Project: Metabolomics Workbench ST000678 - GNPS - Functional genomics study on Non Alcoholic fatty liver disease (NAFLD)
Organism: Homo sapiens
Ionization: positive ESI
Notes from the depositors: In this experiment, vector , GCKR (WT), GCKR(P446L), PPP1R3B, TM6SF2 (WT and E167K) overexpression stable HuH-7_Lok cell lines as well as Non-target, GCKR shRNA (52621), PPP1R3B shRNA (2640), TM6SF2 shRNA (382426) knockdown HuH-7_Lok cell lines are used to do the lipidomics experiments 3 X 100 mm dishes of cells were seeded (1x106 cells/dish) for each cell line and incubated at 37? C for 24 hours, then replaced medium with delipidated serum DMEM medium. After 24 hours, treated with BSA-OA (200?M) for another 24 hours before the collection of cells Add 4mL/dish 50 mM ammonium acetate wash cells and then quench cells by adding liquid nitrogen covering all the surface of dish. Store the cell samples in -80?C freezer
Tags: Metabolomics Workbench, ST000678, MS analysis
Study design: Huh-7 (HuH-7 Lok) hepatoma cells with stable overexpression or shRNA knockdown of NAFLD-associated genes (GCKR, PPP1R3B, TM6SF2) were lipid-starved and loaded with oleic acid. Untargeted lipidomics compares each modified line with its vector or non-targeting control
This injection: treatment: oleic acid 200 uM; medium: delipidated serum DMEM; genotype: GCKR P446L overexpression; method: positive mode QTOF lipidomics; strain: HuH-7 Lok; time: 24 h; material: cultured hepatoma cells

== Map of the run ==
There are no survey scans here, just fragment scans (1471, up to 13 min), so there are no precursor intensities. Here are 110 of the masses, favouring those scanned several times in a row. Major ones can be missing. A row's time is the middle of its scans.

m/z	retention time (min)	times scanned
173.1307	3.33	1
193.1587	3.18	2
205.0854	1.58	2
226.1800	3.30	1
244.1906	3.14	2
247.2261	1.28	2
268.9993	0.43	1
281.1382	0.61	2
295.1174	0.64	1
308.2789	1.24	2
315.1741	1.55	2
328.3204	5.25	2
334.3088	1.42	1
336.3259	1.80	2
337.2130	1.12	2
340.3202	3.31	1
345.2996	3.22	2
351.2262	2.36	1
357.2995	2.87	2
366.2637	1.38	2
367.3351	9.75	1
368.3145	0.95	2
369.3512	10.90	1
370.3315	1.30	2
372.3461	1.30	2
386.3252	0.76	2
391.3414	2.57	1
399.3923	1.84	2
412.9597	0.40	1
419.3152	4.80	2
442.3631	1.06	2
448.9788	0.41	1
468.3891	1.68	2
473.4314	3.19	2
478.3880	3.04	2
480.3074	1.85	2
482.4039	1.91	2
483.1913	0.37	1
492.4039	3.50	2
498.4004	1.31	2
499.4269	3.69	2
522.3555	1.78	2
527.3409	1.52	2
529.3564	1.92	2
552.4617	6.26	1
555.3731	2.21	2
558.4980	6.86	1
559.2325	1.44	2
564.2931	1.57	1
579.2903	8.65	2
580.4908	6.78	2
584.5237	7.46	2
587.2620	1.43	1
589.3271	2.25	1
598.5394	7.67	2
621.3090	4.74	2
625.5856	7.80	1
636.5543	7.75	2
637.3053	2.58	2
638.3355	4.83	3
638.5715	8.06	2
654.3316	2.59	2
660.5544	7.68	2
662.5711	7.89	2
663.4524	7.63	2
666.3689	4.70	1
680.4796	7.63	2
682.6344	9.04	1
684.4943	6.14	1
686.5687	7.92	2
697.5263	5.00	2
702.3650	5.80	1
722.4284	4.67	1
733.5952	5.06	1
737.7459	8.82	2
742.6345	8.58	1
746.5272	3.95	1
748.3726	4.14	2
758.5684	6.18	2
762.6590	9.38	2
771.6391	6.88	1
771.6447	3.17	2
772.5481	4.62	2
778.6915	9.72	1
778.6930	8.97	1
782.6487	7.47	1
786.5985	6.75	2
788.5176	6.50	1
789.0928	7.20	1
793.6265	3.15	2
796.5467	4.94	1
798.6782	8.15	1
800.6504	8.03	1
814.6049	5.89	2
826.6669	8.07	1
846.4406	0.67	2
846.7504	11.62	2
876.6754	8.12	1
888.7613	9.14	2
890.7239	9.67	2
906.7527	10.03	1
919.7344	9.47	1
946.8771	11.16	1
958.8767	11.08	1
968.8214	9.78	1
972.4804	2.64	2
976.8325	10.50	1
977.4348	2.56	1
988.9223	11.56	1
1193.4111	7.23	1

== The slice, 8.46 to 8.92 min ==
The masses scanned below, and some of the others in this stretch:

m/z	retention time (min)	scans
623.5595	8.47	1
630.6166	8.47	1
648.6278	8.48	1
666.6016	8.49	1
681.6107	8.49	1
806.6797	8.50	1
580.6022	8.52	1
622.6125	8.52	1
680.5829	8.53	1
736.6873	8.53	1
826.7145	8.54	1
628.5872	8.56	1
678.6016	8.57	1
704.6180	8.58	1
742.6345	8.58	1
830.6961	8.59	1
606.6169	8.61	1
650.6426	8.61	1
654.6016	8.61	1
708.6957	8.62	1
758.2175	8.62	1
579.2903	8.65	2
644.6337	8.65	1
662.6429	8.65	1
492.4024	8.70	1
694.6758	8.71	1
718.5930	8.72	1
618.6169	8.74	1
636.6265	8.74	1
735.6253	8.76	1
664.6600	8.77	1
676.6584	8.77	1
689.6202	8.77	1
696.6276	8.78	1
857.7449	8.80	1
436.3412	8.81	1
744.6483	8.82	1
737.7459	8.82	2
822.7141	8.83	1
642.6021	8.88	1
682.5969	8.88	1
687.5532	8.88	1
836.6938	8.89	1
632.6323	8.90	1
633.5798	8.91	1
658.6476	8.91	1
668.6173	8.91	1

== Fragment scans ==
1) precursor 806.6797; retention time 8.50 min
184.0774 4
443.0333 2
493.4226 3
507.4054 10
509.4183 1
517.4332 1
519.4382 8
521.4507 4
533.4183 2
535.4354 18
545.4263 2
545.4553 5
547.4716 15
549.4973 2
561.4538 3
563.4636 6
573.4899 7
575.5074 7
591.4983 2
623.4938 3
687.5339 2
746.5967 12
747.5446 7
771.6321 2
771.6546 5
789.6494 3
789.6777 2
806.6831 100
Tentative composition C49H92NO7+.
Assigned peaks: 806.6831 = precursor; 789.6777 = C49H91NO6+•; 591.4983 = C37H67O5+; 573.4899 = C37H65O4+; 563.4636 = C35H63O5+; 561.4538 = C35H61O5+; 547.4716 = C35H63O4+; 545.4553 = C35H61O4+; 535.4354 = C33H59O5+; 533.4183 = C33H57O5+; 519.4382 = C33H59O4+; 509.4183 = C31H57O5+; 507.4054 = C31H55O5+; 493.4226 = C31H57O4+

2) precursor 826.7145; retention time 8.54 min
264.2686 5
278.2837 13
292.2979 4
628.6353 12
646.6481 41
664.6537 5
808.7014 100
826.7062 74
Ion C49H96NO8+, likely [M+H]+ of C49H95NO8; structure open. Likely class: Sphingolipids.
Assigned peaks: 826.7062 = precursor; 808.7014 = C49H94NO7+ (H2O lost); 646.6481 = C43H84NO2+; 628.6353 = C43H82NO+; 292.2979 = C20H38N+; 278.2837 = C19H36N+; 264.2686 = C18H34N+

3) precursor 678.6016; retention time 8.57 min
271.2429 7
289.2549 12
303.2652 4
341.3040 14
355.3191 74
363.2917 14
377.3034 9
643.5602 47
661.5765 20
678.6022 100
Lipid: DG 39:3 (C42H76O5, [M+NH4]+). Sum composition; the individual chains are not resolved.
Assigned peaks: 678.6022 = precursor; 661.5765 = C42H77O5+ (NH3 lost); 377.3034 = C24H41O3+; 363.2917 = C26H37N+•; 355.3191 = C22H43O3+; 341.3040 = C21H41O3+; 271.2429 = C20H31+

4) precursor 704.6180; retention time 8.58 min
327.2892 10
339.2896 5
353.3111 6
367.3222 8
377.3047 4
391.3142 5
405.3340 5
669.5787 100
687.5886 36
Ion C44H82NO5+, likely [M+NH4]+ of C44H78O5; structure open. Likely class: Glycerolipids.
Assigned peaks: 687.5886 = C44H79O5+ (NH3 lost); 669.5787 = C44H77O4+ (H2O + NH3 lost); 405.3340 = C26H45O3+; 377.3047 = C24H41O3+; 339.2896 = C21H39O3+; 327.2892 = C20H39O3+

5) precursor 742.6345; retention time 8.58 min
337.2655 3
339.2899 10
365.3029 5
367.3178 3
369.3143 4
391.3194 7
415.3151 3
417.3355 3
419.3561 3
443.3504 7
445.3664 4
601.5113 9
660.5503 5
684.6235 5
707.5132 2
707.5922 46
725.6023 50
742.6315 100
Tentative composition C47H84NO5+.
Assigned peaks: 742.6315 = precursor; 725.6023 = C47H81O5+ (NH3 lost); 707.5922 = C47H79O4+ (H2O + NH3 lost); 684.6235 = C45H82NO3+ (C2H2O2 lost); 445.3664 = C29H49O3+; 443.3504 = C29H47O3+; 417.3355 = C27H45O3+; 391.3194 = C25H43O3+; 369.3143 = C26H41O+; 367.3178 = C23H43O3+; 365.3029 = C23H41O3+; 339.2899 = C21H39O3+

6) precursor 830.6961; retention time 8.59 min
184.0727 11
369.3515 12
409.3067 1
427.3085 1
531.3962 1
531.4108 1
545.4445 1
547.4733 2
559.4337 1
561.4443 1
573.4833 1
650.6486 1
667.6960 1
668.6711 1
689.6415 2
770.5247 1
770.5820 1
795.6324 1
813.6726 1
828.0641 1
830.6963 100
ether phosphatidylcholine; PC O-40:1; C48H96NO7P; [M+H]+.
Assigned peaks: 830.6963 = precursor; 813.6726 = C48H94O7P+ (NH3 lost); 689.6415 = C45H85O4+; 668.6711 = C46H86NO+; 667.6960 = C44H91O3+; 409.3067 = C21H46O5P+; 369.3515 = C27H45+; 184.0727 = C5H15NO4P+

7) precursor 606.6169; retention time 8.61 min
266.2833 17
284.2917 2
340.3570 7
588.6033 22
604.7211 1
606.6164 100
Ion formula C40H80NO2+; adduct and structure open. Likely class: Sphingolipids.
Assigned peaks: 606.6164 = precursor; 588.6033 = C40H78NO+ (H2O lost); 340.3570 = C22H46NO+; 266.2833 = C18H36N+

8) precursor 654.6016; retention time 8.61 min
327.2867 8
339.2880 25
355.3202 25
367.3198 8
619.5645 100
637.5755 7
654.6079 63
diacylglycerol; DG 18:1_19:0; C40H76O5; [M+NH4]+. Chain lengths come from the fragments; sn-positions and double-bond positions are open.
Assigned peaks: 654.6079 = precursor; 637.5755 = C40H77O5+ (NH3 lost); 619.5645 = C40H75O4+ (H2O + NH3 lost); 367.3198 = C23H43O3+; 355.3202 = C22H43O3+; 339.2880 = C21H39O3+; 327.2867 = C20H39O3+

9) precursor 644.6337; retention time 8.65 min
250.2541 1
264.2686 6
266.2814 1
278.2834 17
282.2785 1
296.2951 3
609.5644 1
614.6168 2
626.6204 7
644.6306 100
Ion formula C43H82NO2+; adduct and structure open. Likely class: Sphingolipids.
Assigned peaks: 644.6306 = precursor; 626.6204 = C43H80NO+ (H2O lost); 296.2951 = C19H38NO+; 282.2785 = C18H36NO+; 278.2834 = C19H36N+; 264.2686 = C18H34N+; 250.2541 = C17H32N+

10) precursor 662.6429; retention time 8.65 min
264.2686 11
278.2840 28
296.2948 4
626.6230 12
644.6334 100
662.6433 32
A weak lead: Cer 43:2;O2, C43H83NO3, [M+H]+.
Assigned peaks: 662.6433 = precursor; 644.6334 = C43H82NO2+ (H2O lost); 626.6230 = C43H80NO+ (2 H2O lost); 296.2948 = C19H38NO+; 278.2840 = C19H36N+; 264.2686 = C18H34N+

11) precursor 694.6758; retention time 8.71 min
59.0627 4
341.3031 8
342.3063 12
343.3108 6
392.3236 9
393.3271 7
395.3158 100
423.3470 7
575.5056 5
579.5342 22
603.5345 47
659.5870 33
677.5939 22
Reads as inorganic or metal-containing ion. This scan alone may not settle the call.

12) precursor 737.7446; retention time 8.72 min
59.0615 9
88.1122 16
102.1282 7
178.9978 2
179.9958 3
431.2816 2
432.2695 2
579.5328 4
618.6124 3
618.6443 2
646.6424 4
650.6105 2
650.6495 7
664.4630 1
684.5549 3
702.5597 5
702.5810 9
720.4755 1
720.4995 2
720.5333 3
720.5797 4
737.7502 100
Low-mass fragments fit 102.1282 C6H16N+, 88.1122 C5H14N+. Formula: undetermined. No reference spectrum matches.

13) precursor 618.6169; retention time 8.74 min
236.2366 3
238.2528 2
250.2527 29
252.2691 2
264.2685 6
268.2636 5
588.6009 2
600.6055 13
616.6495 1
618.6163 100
Ion formula C41H80NO2+; adduct and structure open.
Assigned peaks: 618.6163 = precursor; 600.6055 = C41H78NO+ (H2O lost); 268.2636 = C17H34NO+; 264.2685 = C18H34N+; 252.2691 = C17H34N+; 250.2527 = C17H32N+; 238.2528 = C16H32N+; 236.2366 = C16H30N+

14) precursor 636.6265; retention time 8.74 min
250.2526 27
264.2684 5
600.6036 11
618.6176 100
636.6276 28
A weak lead: Cer 41:1;O2, C41H81NO3, [M+H]+.
Assigned peaks: 636.6276 = precursor; 618.6176 = C41H80NO2+ (H2O lost); 600.6036 = C41H78NO+ (2 H2O lost); 264.2684 = C18H34N+; 250.2526 = C17H32N+

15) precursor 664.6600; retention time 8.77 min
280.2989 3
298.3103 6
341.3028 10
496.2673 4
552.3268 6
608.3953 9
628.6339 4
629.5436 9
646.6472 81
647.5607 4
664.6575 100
A weak lead: Cer 43:1;O2, C43H85NO3, [M+H]+.
Assigned peaks: 664.6575 = precursor; 646.6472 = C43H84NO2+ (H2O lost); 628.6339 = C43H82NO+ (2 H2O lost); 341.3028 = C21H41O3+; 298.3103 = C19H40NO+; 280.2989 = C19H38N+

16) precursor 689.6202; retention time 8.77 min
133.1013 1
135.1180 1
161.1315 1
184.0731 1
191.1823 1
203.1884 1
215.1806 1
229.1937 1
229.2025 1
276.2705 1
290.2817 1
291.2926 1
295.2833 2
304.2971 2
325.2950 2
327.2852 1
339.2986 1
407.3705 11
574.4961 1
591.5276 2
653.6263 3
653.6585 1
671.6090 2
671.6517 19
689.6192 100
Tentative composition C48H81O2+.

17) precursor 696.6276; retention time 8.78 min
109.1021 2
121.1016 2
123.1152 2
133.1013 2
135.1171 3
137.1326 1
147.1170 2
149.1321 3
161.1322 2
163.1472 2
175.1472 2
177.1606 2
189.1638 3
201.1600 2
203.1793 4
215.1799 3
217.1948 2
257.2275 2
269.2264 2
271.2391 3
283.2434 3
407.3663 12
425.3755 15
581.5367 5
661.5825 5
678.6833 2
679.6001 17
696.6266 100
Ion formula C46H82NO3+; adduct and structure open.
Assigned peaks: 696.6266 = precursor; 679.6001 = C46H79O3+ (NH3 lost); 425.3755 = C30H49O+; 407.3663 = C30H47+; 283.2434 = C21H31+; 269.2264 = C20H29+; 257.2275 = C19H29+; 217.1948 = C16H25+; 215.1799 = C16H23+; 203.1793 = C15H23+; 189.1638 = C14H21+; 175.1472 = C13H19+; 163.1472 = C12H19+; 161.1322 = C12H17+; 149.1321 = C11H17+; 147.1170 = C11H15+; 137.1326 = C10H17+; 135.1171 = C10H15+; 133.1013 = C10H13+; 121.1016 = C9H13+; 109.1021 = C8H13+

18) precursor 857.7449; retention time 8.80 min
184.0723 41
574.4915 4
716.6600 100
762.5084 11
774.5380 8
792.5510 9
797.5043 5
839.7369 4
[M+H]+ of SM 45:1;O2, C50H101N2O6P.
Assigned peaks: 839.7369 = C50H100N2O5P+ (H2O lost); 184.0723 = C5H15NO4P+

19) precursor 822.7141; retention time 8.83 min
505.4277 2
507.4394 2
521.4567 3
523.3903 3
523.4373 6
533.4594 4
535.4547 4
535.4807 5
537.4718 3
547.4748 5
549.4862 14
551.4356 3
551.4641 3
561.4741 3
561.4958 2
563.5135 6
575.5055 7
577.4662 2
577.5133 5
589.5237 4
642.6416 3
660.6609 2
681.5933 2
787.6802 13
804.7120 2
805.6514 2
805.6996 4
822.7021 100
Precursor loses H2O + NH3 to 787.6802, C6H10O5 to 660.6609. Formula: undetermined. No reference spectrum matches.

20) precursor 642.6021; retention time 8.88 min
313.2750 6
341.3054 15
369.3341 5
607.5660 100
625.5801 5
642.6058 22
Tentative composition C39H80NO5+.
Assigned peaks: 642.6058 = precursor; 607.5660 = C39H75O4+ (H2O + NH3 lost); 369.3341 = C23H45O3+; 341.3054 = C21H41O3+; 313.2750 = C19H37O3+

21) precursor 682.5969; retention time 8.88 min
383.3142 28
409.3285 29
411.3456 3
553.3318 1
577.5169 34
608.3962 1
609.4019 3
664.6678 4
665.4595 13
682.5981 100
Ion C41H80NO6+, likely [M+NH4]+ of C41H76O6; structure open.
Assigned peaks: 682.5981 = precursor; 577.5169 = C37H69O4+; 411.3456 = C25H47O4+; 409.3285 = C25H45O4+; 383.3142 = C23H43O4+

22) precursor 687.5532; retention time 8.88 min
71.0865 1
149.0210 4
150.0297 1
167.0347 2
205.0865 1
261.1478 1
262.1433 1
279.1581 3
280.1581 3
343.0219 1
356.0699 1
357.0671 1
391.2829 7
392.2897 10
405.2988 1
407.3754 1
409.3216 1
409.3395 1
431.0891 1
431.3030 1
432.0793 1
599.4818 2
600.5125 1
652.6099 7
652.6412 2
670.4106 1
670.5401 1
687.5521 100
Comes out with scan 21, and together they fit one molecule, C41H76O6, as [M+NH4]+ there and [M+Na]+ here. The ion is then C41H76NaO6+.
Assigned peaks: 687.5521 = precursor; 279.1581 = C16H23O4+; 261.1478 = C16H21O3+; 205.0865 = C12H13O3+; 167.0347 = C8H7O4+; 149.0210 = C6H6NaO3+

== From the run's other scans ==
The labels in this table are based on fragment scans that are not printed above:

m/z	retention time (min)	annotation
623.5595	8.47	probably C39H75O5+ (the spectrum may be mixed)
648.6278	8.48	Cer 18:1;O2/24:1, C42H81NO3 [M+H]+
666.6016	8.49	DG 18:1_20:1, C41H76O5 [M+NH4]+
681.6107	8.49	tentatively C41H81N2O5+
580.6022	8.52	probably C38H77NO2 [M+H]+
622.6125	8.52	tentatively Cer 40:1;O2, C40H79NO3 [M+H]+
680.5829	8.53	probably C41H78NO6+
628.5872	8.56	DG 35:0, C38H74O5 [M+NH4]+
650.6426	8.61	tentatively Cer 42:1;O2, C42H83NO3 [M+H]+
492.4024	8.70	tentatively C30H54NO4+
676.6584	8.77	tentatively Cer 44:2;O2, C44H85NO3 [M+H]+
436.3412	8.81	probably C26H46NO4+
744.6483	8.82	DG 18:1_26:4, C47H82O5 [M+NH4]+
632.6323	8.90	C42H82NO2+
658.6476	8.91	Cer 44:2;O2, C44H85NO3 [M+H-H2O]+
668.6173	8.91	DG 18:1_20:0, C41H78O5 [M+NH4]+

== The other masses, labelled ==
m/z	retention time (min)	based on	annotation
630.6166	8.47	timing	probably [M+H-H2O]+ of the molecule that gives 648.6278 (Cer 18:1;O2/24:1)
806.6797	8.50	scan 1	tentatively C49H92NO7+
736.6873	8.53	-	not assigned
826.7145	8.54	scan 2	probably C49H95NO8 [M+H]+
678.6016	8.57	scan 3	DG 39:3, C42H76O5 [M+NH4]+
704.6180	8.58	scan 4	probably C44H78O5 [M+NH4]+
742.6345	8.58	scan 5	tentatively C47H84NO5+
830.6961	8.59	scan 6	PC O-40:1, C48H96NO7P [M+H]+
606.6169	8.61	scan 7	C40H80NO2+
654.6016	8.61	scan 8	DG 18:1_19:0, C40H76O5 [M+NH4]+
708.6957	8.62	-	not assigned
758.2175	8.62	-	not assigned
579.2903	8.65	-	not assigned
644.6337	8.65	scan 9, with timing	probably [M+H-H2O]+ of the molecule that gives 662.6429 (tentatively Cer 43:2;O2)
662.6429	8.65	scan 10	tentatively Cer 43:2;O2, C43H83NO3 [M+H]+
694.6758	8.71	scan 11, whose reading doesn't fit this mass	not assigned
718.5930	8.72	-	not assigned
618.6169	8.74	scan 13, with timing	probably [M+H-H2O]+ of the molecule that gives 636.6265 (tentatively Cer 41:1;O2)
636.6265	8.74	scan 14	tentatively Cer 41:1;O2, C41H81NO3 [M+H]+
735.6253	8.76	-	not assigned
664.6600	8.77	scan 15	tentatively Cer 43:1;O2, C43H85NO3 [M+H]+
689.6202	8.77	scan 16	tentatively C48H81O2+
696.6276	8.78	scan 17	C46H82NO3+
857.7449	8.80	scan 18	SM 45:1;O2, C50H101N2O6P [M+H]+
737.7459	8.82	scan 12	not assigned
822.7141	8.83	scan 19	not assigned
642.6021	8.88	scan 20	tentatively C39H80NO5+
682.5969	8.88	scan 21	probably C41H76O6 [M+NH4]+
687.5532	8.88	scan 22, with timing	probably [M+Na]+ of the molecule that gives 682.5969 (C41H76O6)
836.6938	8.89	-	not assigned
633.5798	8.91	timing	probably [M+H-H2O]+ of the molecule that gives 668.6173 (DG 18:1_20:0)

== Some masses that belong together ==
- At 8.48 min, 2 masses probably come from one molecule, Cer 18:1;O2/24:1 (C42H81NO3): 648.6278 [M+H]+ and 630.6166 [M+H-H2O]+.
- At 8.65 min, 2 masses probably come from one molecule, tentatively Cer 43:2;O2 (C43H83NO3): 662.6429 [M+H]+ and 644.6337 [M+H-H2O]+.
- At 8.74 min, 2 masses probably come from one molecule, tentatively Cer 41:1;O2 (C41H81NO3): 636.6265 [M+H]+ and 618.6169 [M+H-H2O]+.
- At 8.88 min, 2 masses probably come from one molecule, C41H76O6: 682.5969 [M+NH4]+ and 687.5532 [M+Na]+.
- At 8.91 min, 2 masses probably come from one molecule, DG 18:1_20:0 (C41H78O5): 668.6173 [M+NH4]+ and 633.5798 [M+H-H2O]+.